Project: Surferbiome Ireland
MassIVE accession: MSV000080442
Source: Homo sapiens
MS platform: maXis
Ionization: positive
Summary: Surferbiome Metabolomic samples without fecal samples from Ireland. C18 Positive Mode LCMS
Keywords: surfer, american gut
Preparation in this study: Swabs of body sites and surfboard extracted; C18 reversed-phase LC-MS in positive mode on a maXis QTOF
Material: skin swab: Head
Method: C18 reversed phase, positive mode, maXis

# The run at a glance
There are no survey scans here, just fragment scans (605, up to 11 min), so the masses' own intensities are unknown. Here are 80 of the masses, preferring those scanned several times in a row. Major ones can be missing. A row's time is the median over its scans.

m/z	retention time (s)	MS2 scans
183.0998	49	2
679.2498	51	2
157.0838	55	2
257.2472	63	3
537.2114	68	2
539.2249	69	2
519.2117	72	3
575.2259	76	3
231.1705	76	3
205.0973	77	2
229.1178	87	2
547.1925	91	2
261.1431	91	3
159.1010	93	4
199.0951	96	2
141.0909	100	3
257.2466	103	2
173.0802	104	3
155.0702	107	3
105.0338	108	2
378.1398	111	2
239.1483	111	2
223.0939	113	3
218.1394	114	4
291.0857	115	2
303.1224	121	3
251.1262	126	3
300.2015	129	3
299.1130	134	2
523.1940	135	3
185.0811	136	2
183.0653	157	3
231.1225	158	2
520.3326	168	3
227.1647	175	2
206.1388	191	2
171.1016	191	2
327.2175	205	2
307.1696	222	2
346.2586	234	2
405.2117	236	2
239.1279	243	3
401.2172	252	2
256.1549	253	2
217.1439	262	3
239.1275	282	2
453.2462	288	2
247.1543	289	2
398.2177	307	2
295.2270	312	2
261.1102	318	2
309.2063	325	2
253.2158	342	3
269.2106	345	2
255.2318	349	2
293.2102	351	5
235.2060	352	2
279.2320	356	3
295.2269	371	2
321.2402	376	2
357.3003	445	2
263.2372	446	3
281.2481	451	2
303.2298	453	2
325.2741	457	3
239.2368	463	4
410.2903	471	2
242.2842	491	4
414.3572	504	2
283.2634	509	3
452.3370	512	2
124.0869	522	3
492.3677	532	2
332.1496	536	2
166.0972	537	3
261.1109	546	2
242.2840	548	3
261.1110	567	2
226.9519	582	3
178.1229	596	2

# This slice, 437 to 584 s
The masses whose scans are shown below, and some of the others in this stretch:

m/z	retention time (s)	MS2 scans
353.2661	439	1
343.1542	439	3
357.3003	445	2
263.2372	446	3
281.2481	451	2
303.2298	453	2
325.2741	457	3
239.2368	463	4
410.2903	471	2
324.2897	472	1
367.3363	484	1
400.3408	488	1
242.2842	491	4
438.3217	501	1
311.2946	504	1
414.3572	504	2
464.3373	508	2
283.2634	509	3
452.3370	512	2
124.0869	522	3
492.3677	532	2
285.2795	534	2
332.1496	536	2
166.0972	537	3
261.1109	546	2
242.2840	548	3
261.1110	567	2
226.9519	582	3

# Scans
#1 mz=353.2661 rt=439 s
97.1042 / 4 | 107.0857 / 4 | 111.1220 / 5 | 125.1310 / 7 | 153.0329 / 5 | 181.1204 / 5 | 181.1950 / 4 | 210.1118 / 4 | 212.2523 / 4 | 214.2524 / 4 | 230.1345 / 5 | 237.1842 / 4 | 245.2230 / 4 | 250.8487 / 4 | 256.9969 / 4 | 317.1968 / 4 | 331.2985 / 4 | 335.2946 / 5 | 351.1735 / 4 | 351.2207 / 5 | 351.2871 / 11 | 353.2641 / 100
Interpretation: Tentative composition C19H38NaO4+. Another ion of the same compound would help confirm this.

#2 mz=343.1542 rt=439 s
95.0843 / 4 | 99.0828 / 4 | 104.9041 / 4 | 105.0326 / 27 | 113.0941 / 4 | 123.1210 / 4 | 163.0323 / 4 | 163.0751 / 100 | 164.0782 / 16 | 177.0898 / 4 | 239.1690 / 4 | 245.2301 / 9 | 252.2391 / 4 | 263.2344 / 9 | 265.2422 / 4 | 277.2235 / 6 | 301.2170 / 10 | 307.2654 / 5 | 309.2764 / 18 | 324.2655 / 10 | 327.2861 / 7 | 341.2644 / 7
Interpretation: Likely Di(propylene glycol) dibenzoate, CC(COCC(C)OC(=O)c1ccccc1)OC(=O)c1ccccc1 or a close isomer (C20H22O5, [M+H]+). Confidence 0.74.
Structure candidates for C20H22O5 [M+H]+, most likely first: Di(propylene glycol) dibenzoate, CC(COCC(C)OC(=O)c1ccccc1)OC(=O)c1ccccc1 (0.43) | 2-(2-benzoyloxypropoxy)propyl benzoate, CC(COC(=O)c1ccccc1)OCC(C)OC(=O)c1ccccc1 (0.06) | 3-(3-benzoyloxypropoxy)propyl benzoate, O=C(OCCCOCCCOC(=O)c1ccccc1)c1ccccc1 (0.05) | none of these (0.46)
Peaks: 105.0326 = C7H5O+ | 163.0751 = C10H11O2+

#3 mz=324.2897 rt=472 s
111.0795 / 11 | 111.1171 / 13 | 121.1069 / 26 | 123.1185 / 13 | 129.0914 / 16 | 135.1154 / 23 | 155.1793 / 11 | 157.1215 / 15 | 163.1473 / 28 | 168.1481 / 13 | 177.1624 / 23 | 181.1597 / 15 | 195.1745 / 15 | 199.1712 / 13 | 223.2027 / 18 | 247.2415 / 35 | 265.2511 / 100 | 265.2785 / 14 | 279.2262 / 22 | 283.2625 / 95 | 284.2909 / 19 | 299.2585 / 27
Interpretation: Ion formula C20H38NO2+; adduct and structure open. Confidence 1.00.
Peaks: 111.0795 = C7H11O+ | 111.1171 = C8H15+ | 129.0914 = C7H13O2+ | 155.1793 = C11H23+ | 157.1215 = C9H17O2+ | 163.1473 = C12H19+ | 181.1597 = C12H21O+ | 195.1745 = C13H23O+ | 247.2415 = C18H31+ | 265.2511 = C18H33O+ | 283.2625 = C18H35O2+

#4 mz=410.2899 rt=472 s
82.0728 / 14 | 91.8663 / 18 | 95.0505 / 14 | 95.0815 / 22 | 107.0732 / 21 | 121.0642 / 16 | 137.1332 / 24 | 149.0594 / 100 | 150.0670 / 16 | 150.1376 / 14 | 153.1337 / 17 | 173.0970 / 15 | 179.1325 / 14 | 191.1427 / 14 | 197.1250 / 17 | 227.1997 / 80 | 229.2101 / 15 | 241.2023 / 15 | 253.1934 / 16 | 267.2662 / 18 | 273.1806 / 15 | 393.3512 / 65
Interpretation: Tentative composition C23H40NO5+.

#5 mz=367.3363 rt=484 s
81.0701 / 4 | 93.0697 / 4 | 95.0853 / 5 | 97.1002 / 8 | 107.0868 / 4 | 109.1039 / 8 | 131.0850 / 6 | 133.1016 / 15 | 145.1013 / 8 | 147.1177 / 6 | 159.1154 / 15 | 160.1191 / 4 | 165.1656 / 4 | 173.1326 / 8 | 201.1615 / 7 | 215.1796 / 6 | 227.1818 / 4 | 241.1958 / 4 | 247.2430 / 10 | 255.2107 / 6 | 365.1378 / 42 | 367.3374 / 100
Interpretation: Ion formula C27H43+; adduct and structure open. Confidence 1.00. Class: Steroids and steroid derivatives.
Peaks: 81.0701 = C6H9+ | 93.0697 = C7H9+ | 95.0853 = C7H11+ | 97.1002 = C7H13+ | 131.0850 = C10H11+ | 133.1016 = C10H13+ | 145.1013 = C11H13+ | 147.1177 = C11H15+ | 173.1326 = C13H17+ | 215.1796 = C16H23+ | 241.1958 = C18H25+ | 247.2430 = C18H31+ | 255.2107 = C19H27+ | 367.3374 = C27H43+ (precursor)

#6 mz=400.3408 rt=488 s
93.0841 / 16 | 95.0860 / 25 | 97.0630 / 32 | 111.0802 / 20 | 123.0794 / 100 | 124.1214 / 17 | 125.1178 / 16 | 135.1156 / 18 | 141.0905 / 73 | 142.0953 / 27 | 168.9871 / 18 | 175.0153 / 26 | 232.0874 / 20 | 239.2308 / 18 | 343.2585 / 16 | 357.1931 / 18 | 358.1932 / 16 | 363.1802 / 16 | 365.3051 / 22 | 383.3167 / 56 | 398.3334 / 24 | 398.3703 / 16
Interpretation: Small ions: 95.0860 C7H11+. Tentative formulas, best first: C23H46NO4+ 0.37.

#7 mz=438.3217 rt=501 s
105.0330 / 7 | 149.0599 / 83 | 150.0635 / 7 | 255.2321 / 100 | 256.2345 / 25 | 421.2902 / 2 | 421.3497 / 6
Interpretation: Ion C25H44NO5+, likely [M+NH4]+ of C25H40O5; structure open. Confidence 0.98.
Structure candidates for C25H40O5 [M+NH4]+, most likely first: CCCCCCCCCCCCCC(=O)OCCOCCOC(=O)c1ccccc1 (in silico) (0.21) | none of these (0.79)
Peaks: 105.0330 = C7H5O+ | 149.0599 = C9H9O2+ | 255.2321 = C16H31O2+

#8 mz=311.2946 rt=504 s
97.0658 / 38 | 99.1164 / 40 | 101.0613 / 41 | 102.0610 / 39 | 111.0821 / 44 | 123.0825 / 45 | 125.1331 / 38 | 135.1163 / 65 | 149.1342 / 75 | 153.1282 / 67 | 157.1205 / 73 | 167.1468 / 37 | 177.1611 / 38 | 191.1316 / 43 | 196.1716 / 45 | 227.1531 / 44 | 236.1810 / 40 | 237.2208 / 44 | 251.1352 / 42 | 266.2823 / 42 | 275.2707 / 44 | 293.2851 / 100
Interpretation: Ion formula C20H39O2+; adduct and structure open. Some main peaks are unassigned, so the spectrum may be mixed.

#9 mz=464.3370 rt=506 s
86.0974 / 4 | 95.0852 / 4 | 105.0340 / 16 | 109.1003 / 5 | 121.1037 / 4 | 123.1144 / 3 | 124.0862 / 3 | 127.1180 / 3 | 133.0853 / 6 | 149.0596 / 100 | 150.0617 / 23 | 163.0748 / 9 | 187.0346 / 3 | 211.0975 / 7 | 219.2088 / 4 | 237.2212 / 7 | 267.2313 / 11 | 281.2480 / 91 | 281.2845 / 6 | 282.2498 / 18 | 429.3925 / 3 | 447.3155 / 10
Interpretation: Ion C27H46NO5+, likely [M+NH4]+ of C27H42O5; structure open. Confidence 0.93. Class: Benzene and substituted derivatives.
Structure candidates for C27H42O5 [M+NH4]+, most likely first: CCCCCCC=CCCCCCCCC(=O)OCCOCCOC(=O)c1ccccc1 (in silico) (0.22) | none of these (0.78)
Peaks: 95.0852 = C7H11+ | 105.0340 = C7H5O+ | 109.1003 = C8H13+ | 149.0596 = C9H9O2+ | 163.0748 = C10H11O2+ | 211.0975 = C11H15O4+ | 237.2212 = C16H29O+ | 267.2313 = C17H31O2+ | 281.2480 = C18H33O2+ | 281.2845 = C19H37O+

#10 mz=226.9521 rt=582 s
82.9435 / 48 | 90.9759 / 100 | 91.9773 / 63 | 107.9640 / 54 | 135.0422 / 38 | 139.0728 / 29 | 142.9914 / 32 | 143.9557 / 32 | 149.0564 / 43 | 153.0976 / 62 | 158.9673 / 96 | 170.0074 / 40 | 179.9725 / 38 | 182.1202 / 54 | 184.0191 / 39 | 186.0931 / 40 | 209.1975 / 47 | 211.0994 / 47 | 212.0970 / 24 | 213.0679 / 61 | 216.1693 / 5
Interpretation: Reads as salt cluster ion. This scan alone may not settle the call. Confidence 0.75.

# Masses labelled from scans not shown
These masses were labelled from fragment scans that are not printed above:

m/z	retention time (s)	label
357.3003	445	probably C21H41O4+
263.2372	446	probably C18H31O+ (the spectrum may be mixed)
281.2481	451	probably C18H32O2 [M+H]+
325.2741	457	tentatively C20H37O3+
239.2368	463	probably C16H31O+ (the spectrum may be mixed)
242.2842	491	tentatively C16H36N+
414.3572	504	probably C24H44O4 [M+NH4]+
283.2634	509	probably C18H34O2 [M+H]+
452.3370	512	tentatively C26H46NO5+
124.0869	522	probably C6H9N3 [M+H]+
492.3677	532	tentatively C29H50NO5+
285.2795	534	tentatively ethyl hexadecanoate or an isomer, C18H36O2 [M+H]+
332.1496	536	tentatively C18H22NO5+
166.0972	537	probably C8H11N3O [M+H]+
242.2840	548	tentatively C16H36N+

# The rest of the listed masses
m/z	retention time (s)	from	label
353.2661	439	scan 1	tentatively C19H38NaO4+
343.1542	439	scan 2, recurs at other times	likely Di(propylene glycol) dibenzoate or an isomer, C20H22O5 [M+H]+, usually a lab contaminant (perhaps background, or a peak's tail)
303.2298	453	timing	probably [M+Na]+ of the molecule that gives 281.2481 (C18H32O2)
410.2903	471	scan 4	tentatively C23H40NO5+
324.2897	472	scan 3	C20H38NO2+
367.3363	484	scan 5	C27H43+
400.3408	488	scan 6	no label
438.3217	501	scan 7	probably C25H40O5 [M+NH4]+
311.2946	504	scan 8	probably C20H39O2+ (the spectrum may be mixed)
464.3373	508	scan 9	probably C27H42O5 [M+NH4]+
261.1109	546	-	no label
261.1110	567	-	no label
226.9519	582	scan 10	probably a salt cluster ion

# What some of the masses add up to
- At 451 s, 2 masses probably come from one molecule, C18H32O2: 281.2481 [M+H]+ and 303.2298 [M+Na]+.